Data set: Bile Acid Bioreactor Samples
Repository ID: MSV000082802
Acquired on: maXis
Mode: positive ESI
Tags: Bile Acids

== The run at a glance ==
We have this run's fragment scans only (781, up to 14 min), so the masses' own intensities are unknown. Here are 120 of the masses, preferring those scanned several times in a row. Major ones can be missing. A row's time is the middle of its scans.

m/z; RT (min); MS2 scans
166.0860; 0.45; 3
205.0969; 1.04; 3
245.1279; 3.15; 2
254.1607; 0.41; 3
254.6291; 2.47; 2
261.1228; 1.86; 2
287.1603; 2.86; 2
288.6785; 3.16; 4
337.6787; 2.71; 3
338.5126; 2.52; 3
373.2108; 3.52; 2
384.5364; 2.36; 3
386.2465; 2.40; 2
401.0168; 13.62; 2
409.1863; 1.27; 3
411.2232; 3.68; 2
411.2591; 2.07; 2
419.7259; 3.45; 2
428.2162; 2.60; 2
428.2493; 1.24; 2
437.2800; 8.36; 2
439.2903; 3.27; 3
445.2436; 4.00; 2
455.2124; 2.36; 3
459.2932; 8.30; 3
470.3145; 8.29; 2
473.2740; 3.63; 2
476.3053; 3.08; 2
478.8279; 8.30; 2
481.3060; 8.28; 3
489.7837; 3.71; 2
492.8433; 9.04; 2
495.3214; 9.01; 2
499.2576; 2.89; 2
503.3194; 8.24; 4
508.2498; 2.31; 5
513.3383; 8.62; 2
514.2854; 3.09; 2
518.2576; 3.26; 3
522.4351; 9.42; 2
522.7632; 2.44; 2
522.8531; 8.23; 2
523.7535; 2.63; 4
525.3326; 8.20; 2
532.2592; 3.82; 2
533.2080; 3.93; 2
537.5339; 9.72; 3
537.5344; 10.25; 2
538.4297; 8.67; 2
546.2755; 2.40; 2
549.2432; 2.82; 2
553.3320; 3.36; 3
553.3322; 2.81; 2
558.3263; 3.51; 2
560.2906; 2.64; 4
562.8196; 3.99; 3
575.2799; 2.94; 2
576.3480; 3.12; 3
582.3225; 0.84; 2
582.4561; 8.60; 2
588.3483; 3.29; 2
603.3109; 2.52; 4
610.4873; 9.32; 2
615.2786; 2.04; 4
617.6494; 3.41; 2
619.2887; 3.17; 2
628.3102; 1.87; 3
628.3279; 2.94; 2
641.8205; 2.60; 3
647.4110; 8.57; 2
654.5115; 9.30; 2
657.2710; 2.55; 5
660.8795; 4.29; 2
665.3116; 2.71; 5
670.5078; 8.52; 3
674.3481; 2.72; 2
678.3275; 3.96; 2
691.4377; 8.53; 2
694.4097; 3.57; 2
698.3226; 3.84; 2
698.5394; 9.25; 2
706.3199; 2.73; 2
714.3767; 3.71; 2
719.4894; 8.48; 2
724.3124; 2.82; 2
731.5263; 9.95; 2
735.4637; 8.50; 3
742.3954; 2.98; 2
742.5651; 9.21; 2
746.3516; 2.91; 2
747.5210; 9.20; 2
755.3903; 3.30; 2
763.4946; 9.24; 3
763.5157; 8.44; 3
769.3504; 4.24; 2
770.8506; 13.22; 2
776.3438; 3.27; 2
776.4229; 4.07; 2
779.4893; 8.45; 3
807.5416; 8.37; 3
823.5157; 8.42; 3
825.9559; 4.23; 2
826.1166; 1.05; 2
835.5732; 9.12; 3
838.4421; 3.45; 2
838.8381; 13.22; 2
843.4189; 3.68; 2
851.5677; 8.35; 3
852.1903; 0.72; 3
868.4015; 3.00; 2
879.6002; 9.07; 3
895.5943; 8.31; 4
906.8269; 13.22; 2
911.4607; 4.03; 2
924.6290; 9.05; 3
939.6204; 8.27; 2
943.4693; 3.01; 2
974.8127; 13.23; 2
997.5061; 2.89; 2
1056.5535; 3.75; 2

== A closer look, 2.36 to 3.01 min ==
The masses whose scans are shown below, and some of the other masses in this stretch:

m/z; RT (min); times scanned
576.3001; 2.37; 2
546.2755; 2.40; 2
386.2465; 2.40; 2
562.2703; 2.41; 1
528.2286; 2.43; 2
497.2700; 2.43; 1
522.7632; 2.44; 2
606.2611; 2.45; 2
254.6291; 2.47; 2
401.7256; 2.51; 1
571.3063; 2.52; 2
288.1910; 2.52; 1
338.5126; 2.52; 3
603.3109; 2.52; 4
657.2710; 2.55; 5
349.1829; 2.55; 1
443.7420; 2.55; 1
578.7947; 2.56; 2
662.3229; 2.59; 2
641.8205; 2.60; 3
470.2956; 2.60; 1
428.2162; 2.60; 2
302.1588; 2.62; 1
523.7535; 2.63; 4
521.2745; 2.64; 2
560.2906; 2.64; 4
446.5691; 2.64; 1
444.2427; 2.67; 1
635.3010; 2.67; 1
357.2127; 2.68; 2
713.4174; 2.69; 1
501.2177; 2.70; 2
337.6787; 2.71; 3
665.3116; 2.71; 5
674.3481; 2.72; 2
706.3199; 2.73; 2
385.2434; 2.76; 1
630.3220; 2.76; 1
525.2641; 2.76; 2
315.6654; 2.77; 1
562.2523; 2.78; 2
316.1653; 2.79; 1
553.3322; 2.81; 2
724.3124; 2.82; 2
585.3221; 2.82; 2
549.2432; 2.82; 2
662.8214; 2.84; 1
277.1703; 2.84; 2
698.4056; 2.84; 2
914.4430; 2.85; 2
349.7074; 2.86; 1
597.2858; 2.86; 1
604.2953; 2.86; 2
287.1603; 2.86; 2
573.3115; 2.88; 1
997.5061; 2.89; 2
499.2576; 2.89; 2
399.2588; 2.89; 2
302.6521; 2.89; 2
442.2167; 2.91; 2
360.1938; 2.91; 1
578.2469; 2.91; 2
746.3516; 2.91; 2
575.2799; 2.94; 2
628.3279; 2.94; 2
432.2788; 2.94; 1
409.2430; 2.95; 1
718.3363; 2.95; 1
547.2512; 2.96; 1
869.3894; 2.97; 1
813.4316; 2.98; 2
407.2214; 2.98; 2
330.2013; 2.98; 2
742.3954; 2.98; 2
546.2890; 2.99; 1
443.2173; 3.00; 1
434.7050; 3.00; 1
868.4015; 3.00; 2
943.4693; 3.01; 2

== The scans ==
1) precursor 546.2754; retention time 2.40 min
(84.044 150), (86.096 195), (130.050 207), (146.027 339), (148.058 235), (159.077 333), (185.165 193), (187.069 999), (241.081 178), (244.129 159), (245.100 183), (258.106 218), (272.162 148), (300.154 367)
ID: Likely formula C23H39N5O10 ([M+H]+, ion C23H40N5O10+).
Assigned peaks: m/z 244.129 C10H18N3O4+; m/z 241.081 C10H13N2O5+; m/z 185.165 C10H21N2O+; m/z 159.077 C6H11N2O3+; m/z 130.050 C5H8NO3+; m/z 86.096 C5H12N+; m/z 84.044 C4H6NO+

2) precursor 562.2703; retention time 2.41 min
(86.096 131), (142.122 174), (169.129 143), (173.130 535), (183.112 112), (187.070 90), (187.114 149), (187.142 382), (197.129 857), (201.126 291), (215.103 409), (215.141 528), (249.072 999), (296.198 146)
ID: Likely formula C23H39N5O11 ([M+H]+, ion C23H40N5O11+). This scan alone may not settle the call.
Assigned peaks: m/z 215.103 C9H15N2O4+; m/z 197.129 C10H17N2O2+; m/z 187.114 C13H15O+; m/z 183.112 C9H15N2O2+; m/z 173.130 C8H17N2O2+; m/z 142.122 C8H16NO+; m/z 86.096 C5H12N+

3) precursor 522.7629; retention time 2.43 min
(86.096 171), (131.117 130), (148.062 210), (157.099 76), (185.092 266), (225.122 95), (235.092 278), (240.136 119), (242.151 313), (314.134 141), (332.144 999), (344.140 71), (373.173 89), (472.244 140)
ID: Small ions: 86.096 C5H12N+.

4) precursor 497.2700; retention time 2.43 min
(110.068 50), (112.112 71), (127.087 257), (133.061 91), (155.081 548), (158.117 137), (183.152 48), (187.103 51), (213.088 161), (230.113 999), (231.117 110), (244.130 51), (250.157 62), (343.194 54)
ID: [M+H]+ of C22H36N6O7; a weak lead is CCC(C)C(NC(=O)C1CCCN1C(=O)CN)C(=O)N1CCCC1C(=O)NC(CC(N)=O)C(=O)O or something close to it.
Assigned peaks: m/z 230.113 C9H16N3O4+; m/z 158.117 C8H16NO2+; m/z 155.081 C7H11N2O2+; m/z 133.061 C4H9N2O3+; m/z 127.087 C6H11N2O+; m/z 112.112 C7H14N+

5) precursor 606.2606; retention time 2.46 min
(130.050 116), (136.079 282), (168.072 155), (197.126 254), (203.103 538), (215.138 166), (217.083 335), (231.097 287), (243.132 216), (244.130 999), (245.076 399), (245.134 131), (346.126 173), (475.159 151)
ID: Likely formula C24H39N5O13 ([M+H]+, ion C24H40N5O13+).
Assigned peaks: m/z 475.159 C19H27N2O12+; m/z 346.126 C13H20N3O8+; m/z 245.076 C9H13N2O6+; m/z 244.130 C10H18N3O4+; m/z 231.097 C9H15N2O5+; m/z 217.083 C8H13N2O5+; m/z 215.138 C10H19N2O3+; m/z 203.103 C8H15N2O4+; m/z 130.050 C5H8NO3+

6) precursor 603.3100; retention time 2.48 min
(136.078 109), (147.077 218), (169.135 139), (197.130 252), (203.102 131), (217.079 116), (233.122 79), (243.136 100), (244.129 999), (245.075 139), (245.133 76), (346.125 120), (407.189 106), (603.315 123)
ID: Likely CC(C)C(N)C(=O)N1CCCC1C(=O)NC(Cc1ccc(O)cc1)C(=O)N1CCCC1C(=O)NC(CCC(N)=O)C(=O)O or a close isomer (C29H42N6O8, [M+H]+).
Assigned peaks: m/z 603.315 C29H43N6O8+ (precursor); m/z 244.129 C10H18N3O4+; m/z 233.122 C8H17N4O4+; m/z 197.130 C10H17N2O2+; m/z 169.135 C9H17N2O+; m/z 147.077 C5H11N2O3+

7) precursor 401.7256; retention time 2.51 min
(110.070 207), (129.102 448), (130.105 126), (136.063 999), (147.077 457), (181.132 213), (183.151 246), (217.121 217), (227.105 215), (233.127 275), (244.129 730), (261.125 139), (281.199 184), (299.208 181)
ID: Not annotated.

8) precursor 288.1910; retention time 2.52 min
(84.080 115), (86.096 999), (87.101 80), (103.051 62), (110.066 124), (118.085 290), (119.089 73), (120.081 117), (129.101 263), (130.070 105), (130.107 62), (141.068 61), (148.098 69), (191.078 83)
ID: Tentative composition C13H26N3O4+.
Chance of each structure for C13H25N3O4 [M+H]+: 19% Leu-Gly-Val, CC(C)CC(N)C(=O)NCC(=O)NC(C(=O)O)C(C)C; 6% Gly-Ile-Val, CCC(C)C(NC(=O)CN)C(=O)NC(C(=O)O)C(C)C; 5% Ile-Gly-Val, CCC(C)C(N)C(=O)NCC(=O)NC(C(=O)O)C(C)C; 70% other
Assigned peaks: m/z 148.098 C6H14NO3+; m/z 141.068 C11H9+; m/z 129.101 C6H13N2O+; m/z 120.081 C8H10N+; m/z 118.085 C5H12NO2+; m/z 103.051 C3H7N2O2+; m/z 86.096 C5H12N+; m/z 84.080 C5H10N+

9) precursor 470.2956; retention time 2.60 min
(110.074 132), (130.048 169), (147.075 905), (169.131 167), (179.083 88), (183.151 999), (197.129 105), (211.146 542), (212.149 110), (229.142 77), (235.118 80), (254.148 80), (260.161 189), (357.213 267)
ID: Likely formula C22H39N5O6 ([M+H]+, ion C22H40N5O6+). Class: Polypeptides. This scan alone may not settle the call.
Assigned peaks: m/z 260.161 C11H22N3O4+; m/z 197.129 C10H17N2O2+; m/z 183.151 C10H19N2O+; m/z 179.083 C9H11N2O2+

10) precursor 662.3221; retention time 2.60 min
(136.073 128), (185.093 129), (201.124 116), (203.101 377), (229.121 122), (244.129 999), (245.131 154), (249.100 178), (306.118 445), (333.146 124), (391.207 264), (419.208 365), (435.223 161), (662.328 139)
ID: Likely formula C29H43N9O9 ([M+H]+, ion C29H44N9O9+). Class: Polypeptides. This scan alone may not settle the call.
Chance of each structure for C29H43N9O9 [M+H]+: 11% CC(C)CC(NC(=O)CNC(=O)C(Cc1cnc[nH]1)NC(=O)C1CCC(=O)N1)C(=O)N1CCCC1C(=O)NC(CCC(N)=O)C(=O)O (in silico); 8% CCC(C)C(NC(=O)CNC(=O)C(Cc1cnc[nH]1)NC(=O)C1CCC(=O)N1)C(=O)N1CCCC1C(=O)NC(CCC(N)=O)C(=O)O (in silico); 81% other
Assigned peaks: m/z 662.328 C29H44N9O9+ (precursor); m/z 201.124 C9H17N2O3+; m/z 185.093 C8H13N2O3+

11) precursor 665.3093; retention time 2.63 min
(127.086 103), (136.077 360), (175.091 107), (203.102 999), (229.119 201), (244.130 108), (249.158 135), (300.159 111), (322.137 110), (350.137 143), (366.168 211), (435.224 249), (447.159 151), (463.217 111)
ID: Likely formula C30H44N6O11 ([M+H]+, ion C30H45N6O11+).
Assigned peaks: m/z 300.159 C18H22NO3+; m/z 136.077 C8H10NO+; m/z 127.086 C6H11N2O+

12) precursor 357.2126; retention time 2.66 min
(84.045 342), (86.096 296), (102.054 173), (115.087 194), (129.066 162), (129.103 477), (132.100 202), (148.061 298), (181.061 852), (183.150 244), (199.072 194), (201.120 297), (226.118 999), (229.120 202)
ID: Tentative composition C16H29N4O5+.
Assigned peaks: m/z 226.118 C10H16N3O3+; m/z 199.072 C8H11N2O4+; m/z 183.150 C10H19N2O+; m/z 181.061 C8H9N2O3+; m/z 148.061 C5H10NO4+; m/z 129.103 C6H13N2O+; m/z 129.066 C5H9N2O2+; m/z 115.087 C5H11N2O+; m/z 102.054 C4H8NO2+; m/z 86.096 C5H12N+; m/z 84.045 C4H6NO+

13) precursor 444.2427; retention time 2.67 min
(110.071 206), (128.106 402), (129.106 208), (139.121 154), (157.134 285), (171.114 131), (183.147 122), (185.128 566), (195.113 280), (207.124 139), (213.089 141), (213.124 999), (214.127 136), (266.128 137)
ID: No confident match or formula.

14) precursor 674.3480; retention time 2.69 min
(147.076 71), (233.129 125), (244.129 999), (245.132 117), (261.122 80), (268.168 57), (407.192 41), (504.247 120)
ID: [M+H]+ of C32H47N7O9; a weak lead is CC(N)C(=O)NC(C(=O)N1CCCC1C(=O)NC(Cc1ccc(O)cc1)C(=O)N1CCCC1C(=O)NC(CCC(N)=O)C(=O)O)C(C)C or something close to it.
Assigned peaks: m/z 233.129 C13H17N2O2+; m/z 147.076 C5H11N2O3+

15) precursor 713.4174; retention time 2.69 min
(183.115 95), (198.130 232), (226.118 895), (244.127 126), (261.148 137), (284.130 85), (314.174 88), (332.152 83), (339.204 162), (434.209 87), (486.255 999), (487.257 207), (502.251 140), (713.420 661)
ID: Likely formula C32H56N8O10 ([M+H]+, ion C32H57N8O10+). Class: Carboxylic acids and derivatives. This scan alone may not settle the call.
Assigned peaks: m/z 713.420 C32H57N8O10+ (precursor); m/z 502.251 C21H36N5O9+; m/z 226.118 C10H16N3O3+; m/z 183.115 C14H15+

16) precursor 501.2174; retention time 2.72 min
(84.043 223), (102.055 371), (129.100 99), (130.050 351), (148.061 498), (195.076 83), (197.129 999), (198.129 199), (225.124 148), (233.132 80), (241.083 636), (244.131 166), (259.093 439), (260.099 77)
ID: Likely formula C21H32N4O10 ([M+H]+, ion C21H33N4O10+). Class: Polypeptides.
Chance of each structure for C21H32N4O10 [M+H]+: 8% CC(C)CC(NC(=O)C1CCC(=O)N1)C(=O)NC(CCC(=O)O)C(=O)NC(CCC(=O)O)C(=O)O (in silico); 7% CCC(C)C(NC(=O)C1CCC(=O)N1)C(=O)NC(CCC(=O)O)C(=O)NC(CCC(=O)O)C(=O)O (in silico); 85% other
Assigned peaks: m/z 241.083 C10H13N2O5+; m/z 233.132 C18H17+; m/z 225.124 C11H17N2O3+; m/z 197.129 C10H17N2O2+; m/z 195.076 C9H11N2O3+; m/z 148.061 C5H10NO4+; m/z 130.050 C5H8NO3+; m/z 129.100 C6H13N2O+; m/z 102.055 C4H8NO2+; m/z 84.043 C4H6NO+

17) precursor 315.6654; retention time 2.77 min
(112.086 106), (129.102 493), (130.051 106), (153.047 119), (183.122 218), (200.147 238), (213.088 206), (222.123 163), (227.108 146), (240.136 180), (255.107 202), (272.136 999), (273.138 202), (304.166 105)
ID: Unassigned.

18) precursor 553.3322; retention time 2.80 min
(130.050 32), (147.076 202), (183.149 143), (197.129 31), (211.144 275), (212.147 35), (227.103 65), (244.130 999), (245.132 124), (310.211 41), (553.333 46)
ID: [M+H]+ of C26H44N6O7; a weak lead is CC(C)CC(N)C(=O)N1CCCC1C(=O)NC(C(=O)N1CCCC1C(=O)NC(CCC(N)=O)C(=O)O)C(C)C or something close to it.
Assigned peaks: m/z 553.333 C26H45N6O7+ (precursor); m/z 244.130 C10H18N3O4+; m/z 211.144 C11H19N2O2+; m/z 183.149 C10H19N2O+; m/z 147.076 C5H11N2O3+

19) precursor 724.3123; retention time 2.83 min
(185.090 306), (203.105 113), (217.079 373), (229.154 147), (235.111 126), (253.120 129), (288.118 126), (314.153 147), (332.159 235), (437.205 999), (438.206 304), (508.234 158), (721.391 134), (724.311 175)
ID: Likely formula C31H45N7O13 ([M+H]+, ion C31H46N7O13+). Class: Polypeptides.
Chance of each structure for C31H45N7O13 [M+H]+: 16% CC(NC(=O)C(CCC(=O)O)NC(=O)C(N)CO)C(=O)N1CCCC1C(=O)NC(CO)C(=O)NC(Cc1ccccc1)C(=O)NC(CO)C(=O)O (in silico); 4% CC(NC(=O)C(CO)NC(=O)C(N)CCC(=O)O)C(=O)N1CCCC1C(=O)NC(CO)C(=O)NC(Cc1ccccc1)C(=O)NC(CO)C(=O)O (in silico); 80% other
Assigned peaks: m/z 724.311 C31H46N7O13+ (precursor); m/z 235.111 C17H15O+; m/z 229.154 C11H21N2O3+

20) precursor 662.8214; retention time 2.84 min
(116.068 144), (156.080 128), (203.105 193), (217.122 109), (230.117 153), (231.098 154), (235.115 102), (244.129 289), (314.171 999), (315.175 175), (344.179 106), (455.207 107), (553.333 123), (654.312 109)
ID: Not annotated.

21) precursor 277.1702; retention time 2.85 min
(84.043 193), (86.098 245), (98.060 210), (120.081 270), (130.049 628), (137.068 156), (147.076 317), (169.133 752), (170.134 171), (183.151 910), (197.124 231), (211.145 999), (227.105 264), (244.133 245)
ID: Small ions: 86.098 C5H12N+.

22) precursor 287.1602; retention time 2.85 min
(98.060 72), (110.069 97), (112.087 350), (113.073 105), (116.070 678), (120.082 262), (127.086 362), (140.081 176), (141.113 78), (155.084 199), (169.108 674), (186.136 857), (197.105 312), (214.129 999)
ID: Small ions: 116.070 C5H10NO2+, 113.073 C5H9N2O+. Tentative formulas, best first: C13H23N2O5+, score 0.27.

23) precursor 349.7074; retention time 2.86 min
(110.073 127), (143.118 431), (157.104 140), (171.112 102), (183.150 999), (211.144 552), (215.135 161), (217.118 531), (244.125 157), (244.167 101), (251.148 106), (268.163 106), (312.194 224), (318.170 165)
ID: Unassigned.

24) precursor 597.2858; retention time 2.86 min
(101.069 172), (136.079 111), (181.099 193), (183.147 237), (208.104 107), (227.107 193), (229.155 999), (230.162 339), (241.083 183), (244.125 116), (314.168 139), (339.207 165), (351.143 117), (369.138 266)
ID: Likely formula C26H40N6O10 ([M+H]+, ion C26H41N6O10+). This scan alone may not settle the call.
Assigned peaks: m/z 339.207 C21H27N2O2+; m/z 244.125 C5H18N5O6+; m/z 230.162 C9H20N5O2+; m/z 229.155 C11H21N2O3+; m/z 227.107 C15H15O2+; m/z 208.104 C5H14N5O4+

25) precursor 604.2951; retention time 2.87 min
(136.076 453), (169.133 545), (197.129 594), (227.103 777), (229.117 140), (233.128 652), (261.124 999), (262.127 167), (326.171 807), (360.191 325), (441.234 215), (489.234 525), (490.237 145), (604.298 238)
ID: Likely beta-casochemotide-1, CC(C)C(NC(=O)C1CCCN1C(=O)C(N)Cc1ccc(O)cc1)C(=O)NC(CCC(=O)O)C(=O)N1CCCC1C(=O)O or a close isomer (C29H41N5O9, [M+H]+). Class: Polypeptides.
Assigned peaks: m/z 604.298 C29H42N5O9+ (precursor); m/z 489.234 C24H33N4O7+; m/z 261.124 C14H17N2O3+; m/z 233.128 C13H17N2O2+; m/z 229.117 C10H17N2O4+; m/z 227.103 C10H15N2O4+; m/z 197.129 C10H17N2O2+; m/z 169.133 C9H17N2O+; m/z 136.076 C8H10NO+

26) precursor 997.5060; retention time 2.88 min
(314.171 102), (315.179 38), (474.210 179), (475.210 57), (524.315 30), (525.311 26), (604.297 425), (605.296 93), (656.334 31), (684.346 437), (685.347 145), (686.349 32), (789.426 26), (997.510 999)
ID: Tentative composition C46H69N12O13+.

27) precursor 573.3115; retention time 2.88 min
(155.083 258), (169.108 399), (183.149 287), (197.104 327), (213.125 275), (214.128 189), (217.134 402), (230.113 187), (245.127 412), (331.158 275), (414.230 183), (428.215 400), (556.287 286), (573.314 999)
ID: Likely formula C27H40N8O6 ([M+H]+, ion C27H41N8O6+). Class: Polypeptides.
Assigned peaks: m/z 573.314 C27H41N8O6+ (precursor); m/z 556.287 C27H38N7O6+; m/z 217.134 C13H17N2O+; m/z 197.104 C8H13N4O2+; m/z 183.149 C10H19N2O+; m/z 169.108 C7H13N4O+; m/z 155.083 C7H11N2O2+

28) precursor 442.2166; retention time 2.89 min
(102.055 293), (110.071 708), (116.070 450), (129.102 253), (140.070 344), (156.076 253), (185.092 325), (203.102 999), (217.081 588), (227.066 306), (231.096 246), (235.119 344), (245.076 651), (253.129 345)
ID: Small ions: 116.070 C5H10NO2+, 102.055 C4H8NO2+.

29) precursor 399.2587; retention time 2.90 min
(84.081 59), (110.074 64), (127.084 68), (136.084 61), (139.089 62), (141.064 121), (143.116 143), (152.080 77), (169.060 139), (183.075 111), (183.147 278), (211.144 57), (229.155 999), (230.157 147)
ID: Likely formula C19H34N4O5 ([M+H]+, ion C19H35N4O5+).
Chance of each structure for C19H34N4O5 [M+H]+: 21% CCC(C)C(NC(=O)C1CCCN1C(=O)C(NC(=O)C(C)N)C(C)C)C(=O)O; 79% other
Assigned peaks: m/z 229.155 C11H21N2O3+; m/z 211.144 C11H19N2O2+; m/z 183.075 C8H11N2O3+; m/z 169.060 C7H9N2O3+; m/z 152.080 C7H10N3O+; m/z 143.116 C7H15N2O+; m/z 141.064 C6H9N2O2+; m/z 84.081 C5H10N+

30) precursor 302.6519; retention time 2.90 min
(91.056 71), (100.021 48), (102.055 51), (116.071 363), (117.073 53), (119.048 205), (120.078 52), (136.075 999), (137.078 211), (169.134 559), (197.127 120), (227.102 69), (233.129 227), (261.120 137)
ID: Small ions: 102.055 C4H8NO2+.

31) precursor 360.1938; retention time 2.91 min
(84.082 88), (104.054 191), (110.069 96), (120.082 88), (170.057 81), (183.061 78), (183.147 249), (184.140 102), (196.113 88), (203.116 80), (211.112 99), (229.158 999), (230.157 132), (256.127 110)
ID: Tentative composition C16H30N3O4S+.
Chance of each structure for C16H29N3O4S [M+H]+: 31% Met-Pro-Ile, CCC(C)C(NC(=O)C1CCCN1C(=O)C(N)CCSC)C(=O)O; 16% CSCCC(N)C(=O)N1CCC(C(=O)NC(C(=O)O)C(C)C)CC1; 5% Met-Pro-Leu, CSCCC(N)C(=O)N1CCCC1C(=O)NC(CC(C)C)C(=O)O; 48% other
Assigned peaks: m/z 256.127 C11H18N3O4+; m/z 230.157 C12H24NOS+; m/z 170.057 C6H8N3O3+; m/z 120.082 C8H10N+; m/z 104.054 C4H10NS+; m/z 84.082 C5H10N+

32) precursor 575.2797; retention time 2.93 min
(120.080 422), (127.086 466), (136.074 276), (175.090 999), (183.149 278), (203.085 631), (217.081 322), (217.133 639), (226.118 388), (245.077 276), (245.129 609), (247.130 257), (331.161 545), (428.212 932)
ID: Likely formula C27H38N6O8 ([M+H]+, ion C27H39N6O8+).
Chance of each structure for C27H38N6O8 [M+H]+: 14% CC(NC(=O)CNC(=O)C1CCCN1C(=O)C1CCCN1C(=O)C(N)Cc1ccccc1)C(=O)NC(CO)C(=O)O (in silico); 7% NC(=O)CCC(NC(=O)C1CCCN1C(=O)C1CCCN1C(=O)C(N)Cc1ccccc1)C(=O)NC(CO)C(=O)O; 79% other
Assigned peaks: m/z 245.129 C14H17N2O2+; m/z 226.118 C10H16N3O3+; m/z 217.133 C13H17N2O+; m/z 203.085 C16H11+; m/z 183.149 C10H19N2O+; m/z 127.086 C6H11N2O+; m/z 120.080 C8H10N+

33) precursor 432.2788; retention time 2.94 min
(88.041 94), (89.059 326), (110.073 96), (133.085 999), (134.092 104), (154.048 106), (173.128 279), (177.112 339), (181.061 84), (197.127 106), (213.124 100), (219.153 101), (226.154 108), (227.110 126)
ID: Tentative composition C18H42NO10+. Another ion of the same compound would help confirm this.
Assigned peaks: m/z 227.110 C8H19O7+; m/z 177.112 C8H17O4+; m/z 133.085 C6H13O3+; m/z 89.059 C4H9O2+

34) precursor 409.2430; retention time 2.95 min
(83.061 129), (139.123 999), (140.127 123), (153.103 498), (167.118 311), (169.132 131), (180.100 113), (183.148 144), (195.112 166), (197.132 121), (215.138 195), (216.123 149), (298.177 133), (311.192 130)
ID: Small ions: 139.123 C8H15N2+.

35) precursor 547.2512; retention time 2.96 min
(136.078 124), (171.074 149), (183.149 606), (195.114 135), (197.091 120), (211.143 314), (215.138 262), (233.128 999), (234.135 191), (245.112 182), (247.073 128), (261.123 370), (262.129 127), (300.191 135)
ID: No confident match or formula.

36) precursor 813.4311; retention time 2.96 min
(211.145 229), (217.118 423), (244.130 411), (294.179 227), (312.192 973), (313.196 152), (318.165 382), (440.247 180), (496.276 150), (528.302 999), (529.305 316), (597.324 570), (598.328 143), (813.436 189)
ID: Likely formula C36H60N8O13 ([M+H]+, ion C36H61N8O13+).
Assigned peaks: m/z 813.436 C36H61N8O13+ (precursor); m/z 211.145 C11H19N2O2+

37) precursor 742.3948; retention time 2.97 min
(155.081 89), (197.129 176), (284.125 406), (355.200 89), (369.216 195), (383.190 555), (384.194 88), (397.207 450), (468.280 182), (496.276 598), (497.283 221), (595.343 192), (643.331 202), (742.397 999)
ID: [M+H]+ of C33H55N7O12; a weak lead is CCC(C)C(NC(=O)C(CCC(=O)O)NC(=O)CNC(=O)C1CCCN1C(=O)C(N)C(C)C)C(=O)NC(C(=O)NC(CCC(=O)O)C(=O)O)C(C)C or something close to it.
Assigned peaks: m/z 742.397 C33H56N7O12+ (precursor); m/z 643.331 C28H47N6O11+; m/z 197.129 C10H17N2O2+; m/z 155.081 C7H11N2O2+

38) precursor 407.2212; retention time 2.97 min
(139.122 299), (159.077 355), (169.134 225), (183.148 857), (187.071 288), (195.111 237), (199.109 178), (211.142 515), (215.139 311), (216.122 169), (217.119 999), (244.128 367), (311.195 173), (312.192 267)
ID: Not annotated.

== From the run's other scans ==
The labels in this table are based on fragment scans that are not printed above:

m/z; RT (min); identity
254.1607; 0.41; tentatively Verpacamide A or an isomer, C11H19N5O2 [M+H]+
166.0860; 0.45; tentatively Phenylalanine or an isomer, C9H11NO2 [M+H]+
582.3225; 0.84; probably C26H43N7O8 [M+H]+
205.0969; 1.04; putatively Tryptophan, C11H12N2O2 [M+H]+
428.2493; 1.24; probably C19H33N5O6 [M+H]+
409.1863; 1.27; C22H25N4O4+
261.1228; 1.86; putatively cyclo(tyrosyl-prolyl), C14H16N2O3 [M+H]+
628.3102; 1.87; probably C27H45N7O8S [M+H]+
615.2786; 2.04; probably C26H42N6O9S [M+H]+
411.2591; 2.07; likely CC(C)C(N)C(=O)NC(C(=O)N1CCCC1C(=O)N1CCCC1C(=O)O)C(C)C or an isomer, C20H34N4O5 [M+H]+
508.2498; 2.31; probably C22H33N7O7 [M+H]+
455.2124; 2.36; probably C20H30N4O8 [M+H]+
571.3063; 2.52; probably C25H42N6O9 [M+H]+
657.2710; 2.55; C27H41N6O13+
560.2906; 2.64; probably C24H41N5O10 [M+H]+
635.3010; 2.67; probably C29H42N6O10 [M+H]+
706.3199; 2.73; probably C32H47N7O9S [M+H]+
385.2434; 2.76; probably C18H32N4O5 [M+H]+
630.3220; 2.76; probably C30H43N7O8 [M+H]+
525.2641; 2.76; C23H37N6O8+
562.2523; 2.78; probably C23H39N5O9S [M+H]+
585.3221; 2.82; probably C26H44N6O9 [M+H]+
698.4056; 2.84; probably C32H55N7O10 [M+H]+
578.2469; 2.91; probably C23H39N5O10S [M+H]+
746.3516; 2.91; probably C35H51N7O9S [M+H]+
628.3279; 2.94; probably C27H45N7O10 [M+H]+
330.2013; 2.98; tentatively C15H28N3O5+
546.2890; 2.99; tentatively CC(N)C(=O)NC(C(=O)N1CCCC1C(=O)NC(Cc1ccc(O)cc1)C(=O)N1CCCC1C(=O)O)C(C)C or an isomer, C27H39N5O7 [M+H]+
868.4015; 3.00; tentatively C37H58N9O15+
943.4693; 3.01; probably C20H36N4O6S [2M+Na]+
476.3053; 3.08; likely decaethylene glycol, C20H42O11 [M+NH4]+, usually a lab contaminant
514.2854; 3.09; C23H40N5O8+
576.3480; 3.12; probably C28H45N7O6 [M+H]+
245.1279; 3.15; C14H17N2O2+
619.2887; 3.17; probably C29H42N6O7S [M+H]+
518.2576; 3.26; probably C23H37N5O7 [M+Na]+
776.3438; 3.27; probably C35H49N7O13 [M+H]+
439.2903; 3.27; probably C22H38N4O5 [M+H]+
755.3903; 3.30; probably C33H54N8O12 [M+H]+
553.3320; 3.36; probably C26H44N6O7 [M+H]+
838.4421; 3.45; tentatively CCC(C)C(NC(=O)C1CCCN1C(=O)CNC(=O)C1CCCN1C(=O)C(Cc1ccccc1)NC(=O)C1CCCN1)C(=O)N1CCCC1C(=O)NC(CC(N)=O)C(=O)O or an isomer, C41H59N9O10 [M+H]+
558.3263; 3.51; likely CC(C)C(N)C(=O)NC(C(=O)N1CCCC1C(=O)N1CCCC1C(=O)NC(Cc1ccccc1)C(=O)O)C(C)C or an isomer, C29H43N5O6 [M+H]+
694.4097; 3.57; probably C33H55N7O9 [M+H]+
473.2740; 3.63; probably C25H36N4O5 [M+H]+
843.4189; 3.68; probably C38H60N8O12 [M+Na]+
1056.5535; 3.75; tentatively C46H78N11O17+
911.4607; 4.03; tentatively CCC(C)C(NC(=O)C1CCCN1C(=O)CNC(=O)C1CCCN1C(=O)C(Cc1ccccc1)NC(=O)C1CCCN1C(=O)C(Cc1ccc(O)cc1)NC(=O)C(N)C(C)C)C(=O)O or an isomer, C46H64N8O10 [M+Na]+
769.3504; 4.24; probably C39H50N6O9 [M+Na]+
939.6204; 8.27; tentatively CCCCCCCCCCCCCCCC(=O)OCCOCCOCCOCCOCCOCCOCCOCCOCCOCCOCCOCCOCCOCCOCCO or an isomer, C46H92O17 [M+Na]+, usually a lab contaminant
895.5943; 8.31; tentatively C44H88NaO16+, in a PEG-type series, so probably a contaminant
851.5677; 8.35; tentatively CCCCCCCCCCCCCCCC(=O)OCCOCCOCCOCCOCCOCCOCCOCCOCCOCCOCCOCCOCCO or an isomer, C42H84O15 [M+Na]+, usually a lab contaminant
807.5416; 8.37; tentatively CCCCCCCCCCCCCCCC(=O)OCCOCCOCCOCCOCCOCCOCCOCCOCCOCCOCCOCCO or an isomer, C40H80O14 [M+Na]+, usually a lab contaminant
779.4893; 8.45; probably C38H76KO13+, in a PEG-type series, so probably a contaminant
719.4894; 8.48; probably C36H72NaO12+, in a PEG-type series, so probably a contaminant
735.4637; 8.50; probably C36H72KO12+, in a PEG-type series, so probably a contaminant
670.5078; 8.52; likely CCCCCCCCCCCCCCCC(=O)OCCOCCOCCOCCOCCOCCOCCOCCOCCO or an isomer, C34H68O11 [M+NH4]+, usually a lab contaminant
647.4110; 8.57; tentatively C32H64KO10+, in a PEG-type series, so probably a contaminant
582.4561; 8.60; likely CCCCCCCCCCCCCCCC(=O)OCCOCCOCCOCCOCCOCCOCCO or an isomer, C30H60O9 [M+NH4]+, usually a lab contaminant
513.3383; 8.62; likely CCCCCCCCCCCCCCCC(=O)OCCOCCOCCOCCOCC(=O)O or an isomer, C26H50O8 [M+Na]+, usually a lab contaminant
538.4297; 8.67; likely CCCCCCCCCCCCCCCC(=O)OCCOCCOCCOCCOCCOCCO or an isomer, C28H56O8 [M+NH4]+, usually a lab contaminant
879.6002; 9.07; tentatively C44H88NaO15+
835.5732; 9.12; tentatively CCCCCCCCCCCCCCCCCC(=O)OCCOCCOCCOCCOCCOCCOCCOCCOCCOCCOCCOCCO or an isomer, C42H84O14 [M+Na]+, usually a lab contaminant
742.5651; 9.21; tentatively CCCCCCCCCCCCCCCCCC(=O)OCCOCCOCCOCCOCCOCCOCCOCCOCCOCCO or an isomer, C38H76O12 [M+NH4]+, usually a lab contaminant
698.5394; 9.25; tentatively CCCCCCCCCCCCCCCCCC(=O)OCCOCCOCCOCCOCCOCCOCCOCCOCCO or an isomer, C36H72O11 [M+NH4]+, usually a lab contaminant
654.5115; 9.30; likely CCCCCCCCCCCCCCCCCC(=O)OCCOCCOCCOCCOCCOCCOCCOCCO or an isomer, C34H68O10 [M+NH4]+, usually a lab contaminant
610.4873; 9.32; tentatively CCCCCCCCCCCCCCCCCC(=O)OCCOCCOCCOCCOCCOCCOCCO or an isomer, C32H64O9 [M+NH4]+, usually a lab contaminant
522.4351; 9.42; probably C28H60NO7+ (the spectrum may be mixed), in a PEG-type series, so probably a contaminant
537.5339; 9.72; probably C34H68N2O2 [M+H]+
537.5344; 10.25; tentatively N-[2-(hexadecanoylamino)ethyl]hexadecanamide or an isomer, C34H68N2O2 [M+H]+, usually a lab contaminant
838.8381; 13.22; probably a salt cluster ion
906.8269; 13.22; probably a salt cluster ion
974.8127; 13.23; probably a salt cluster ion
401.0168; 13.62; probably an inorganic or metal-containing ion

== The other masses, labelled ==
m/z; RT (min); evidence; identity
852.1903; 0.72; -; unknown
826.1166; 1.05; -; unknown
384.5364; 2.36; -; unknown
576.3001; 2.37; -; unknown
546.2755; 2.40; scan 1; probably C23H39N5O10 [M+H]+
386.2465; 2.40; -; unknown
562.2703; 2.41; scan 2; probably C23H39N5O11 [M+H]+
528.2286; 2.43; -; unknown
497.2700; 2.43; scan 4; tentatively CCC(C)C(NC(=O)C1CCCN1C(=O)CN)C(=O)N1CCCC1C(=O)NC(CC(N)=O)C(=O)O or an isomer, C22H36N6O7 [M+H]+
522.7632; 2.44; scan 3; unknown
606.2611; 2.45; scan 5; probably C24H39N5O13 [M+H]+
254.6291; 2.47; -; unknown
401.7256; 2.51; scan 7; unknown
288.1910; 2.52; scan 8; tentatively C13H26N3O4+
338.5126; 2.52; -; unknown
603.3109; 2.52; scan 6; likely CC(C)C(N)C(=O)N1CCCC1C(=O)NC(Cc1ccc(O)cc1)C(=O)N1CCCC1C(=O)NC(CCC(N)=O)C(=O)O or an isomer, C29H42N6O8 [M+H]+
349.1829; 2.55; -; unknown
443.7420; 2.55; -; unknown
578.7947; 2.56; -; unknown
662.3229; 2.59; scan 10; probably C29H43N9O9 [M+H]+
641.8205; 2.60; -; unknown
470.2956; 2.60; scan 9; probably C22H39N5O6 [M+H]+
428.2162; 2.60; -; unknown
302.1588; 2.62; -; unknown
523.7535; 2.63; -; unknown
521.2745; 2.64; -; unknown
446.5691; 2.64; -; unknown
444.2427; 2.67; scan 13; unknown
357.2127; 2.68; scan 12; tentatively C16H29N4O5+
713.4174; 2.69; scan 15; probably C32H56N8O10 [M+H]+
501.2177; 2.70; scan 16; probably C21H32N4O10 [M+H]+
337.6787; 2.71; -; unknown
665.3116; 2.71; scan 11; probably C30H44N6O11 [M+H]+
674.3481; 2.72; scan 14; tentatively CC(N)C(=O)NC(C(=O)N1CCCC1C(=O)NC(Cc1ccc(O)cc1)C(=O)N1CCCC1C(=O)NC(CCC(N)=O)C(=O)O)C(C)C or an isomer, C32H47N7O9 [M+H]+
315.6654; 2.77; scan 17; unknown
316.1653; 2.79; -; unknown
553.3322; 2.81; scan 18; tentatively CC(C)CC(N)C(=O)N1CCCC1C(=O)NC(C(=O)N1CCCC1C(=O)NC(CCC(N)=O)C(=O)O)C(C)C or an isomer, C26H44N6O7 [M+H]+
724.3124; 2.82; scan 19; probably C31H45N7O13 [M+H]+
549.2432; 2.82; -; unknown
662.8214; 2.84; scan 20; unknown
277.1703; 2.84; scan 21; unknown
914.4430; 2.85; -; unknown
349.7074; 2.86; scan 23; unknown
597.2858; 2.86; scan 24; probably C26H40N6O10 [M+H]+
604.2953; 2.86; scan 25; likely beta-casochemotide-1 or an isomer, C29H41N5O9 [M+H]+
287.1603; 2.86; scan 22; unknown
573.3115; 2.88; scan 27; probably C27H40N8O6 [M+H]+
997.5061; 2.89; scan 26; tentatively C46H69N12O13+
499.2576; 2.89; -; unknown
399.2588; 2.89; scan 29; probably C19H34N4O5 [M+H]+
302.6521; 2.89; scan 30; unknown
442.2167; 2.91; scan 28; unknown
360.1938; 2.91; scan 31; tentatively C16H30N3O4S+
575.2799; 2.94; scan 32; probably C27H38N6O8 [M+H]+
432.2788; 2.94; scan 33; tentatively C18H42NO10+, in a PEG-type series, so probably a contaminant
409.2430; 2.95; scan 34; unknown
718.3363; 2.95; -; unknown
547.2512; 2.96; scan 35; unknown
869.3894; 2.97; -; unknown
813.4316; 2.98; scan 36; probably C36H60N8O13 [M+H]+
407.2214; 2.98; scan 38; unknown
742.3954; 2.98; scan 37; tentatively CCC(C)C(NC(=O)C(CCC(=O)O)NC(=O)CNC(=O)C1CCCN1C(=O)C(N)C(C)C)C(=O)NC(C(=O)NC(CCC(=O)O)C(=O)O)C(C)C or an isomer, C33H55N7O12 [M+H]+
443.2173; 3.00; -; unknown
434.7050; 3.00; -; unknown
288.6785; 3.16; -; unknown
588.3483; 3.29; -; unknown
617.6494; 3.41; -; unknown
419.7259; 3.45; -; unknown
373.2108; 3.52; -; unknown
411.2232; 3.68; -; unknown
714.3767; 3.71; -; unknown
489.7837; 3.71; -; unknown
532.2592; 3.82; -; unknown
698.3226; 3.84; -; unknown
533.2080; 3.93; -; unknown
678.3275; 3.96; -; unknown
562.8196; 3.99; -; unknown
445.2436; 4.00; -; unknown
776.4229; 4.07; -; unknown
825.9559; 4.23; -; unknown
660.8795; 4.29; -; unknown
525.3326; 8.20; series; likely an ethoxylated polymer, one of a series 44.026 Da apart in neutral mass
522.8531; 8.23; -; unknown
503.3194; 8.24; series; likely an ethoxylated polymer, one of a series 44.026 Da apart in neutral mass
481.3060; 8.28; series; likely an ethoxylated polymer, one of a series 44.026 Da apart in neutral mass
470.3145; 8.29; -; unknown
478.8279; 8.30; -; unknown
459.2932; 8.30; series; likely an ethoxylated polymer, one of a series 44.026 Da apart in neutral mass
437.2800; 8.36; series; likely an ethoxylated polymer, one of a series 44.026 Da apart in neutral mass
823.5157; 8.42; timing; probably [M+K]+ of the molecule that gives 807.5416 (C40H80O14), usually a lab contaminant
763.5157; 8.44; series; likely an ethoxylated polymer, one of a series 44.026 Da apart in neutral mass
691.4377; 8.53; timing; probably [M+K]+ of the molecule that gives 670.5078 (C34H68O11), usually a lab contaminant
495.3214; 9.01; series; likely an ethoxylated polymer, one of a series 44.026 Da apart in neutral mass
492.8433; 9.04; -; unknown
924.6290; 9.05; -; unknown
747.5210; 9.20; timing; probably [M+Na]+ of the molecule that gives 742.5651 (C38H76O12), usually a lab contaminant
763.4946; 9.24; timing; probably [M+K]+ of the molecule that gives 742.5651 (C38H76O12), usually a lab contaminant
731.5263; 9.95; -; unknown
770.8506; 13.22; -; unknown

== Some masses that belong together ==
- At 8.37 min, 2 masses probably come from one molecule, tentatively CCCCCCCCCCCCCCCC(=O)OCCOCCOCCOCCOCCOCCOCCOCCOCCOCCOCCOCCO or an isomer (C40H80O14), usually a lab contaminant: 807.5416 [M+Na]+ and 823.5157 [M+K]+.
- At 8.52 min, 2 masses probably come from one molecule, likely CCCCCCCCCCCCCCCC(=O)OCCOCCOCCOCCOCCOCCOCCOCCOCCO or an isomer (C34H68O11), usually a lab contaminant: 670.5078 [M+NH4]+ and 691.4377 [M+K]+.
- At 9.21 min, 3 masses probably come from one molecule, tentatively CCCCCCCCCCCCCCCCCC(=O)OCCOCCOCCOCCOCCOCCOCCOCCOCCOCCO or an isomer (C38H76O12), usually a lab contaminant: 742.5651 [M+NH4]+, 747.5210 [M+Na]+ and 763.4946 [M+K]+.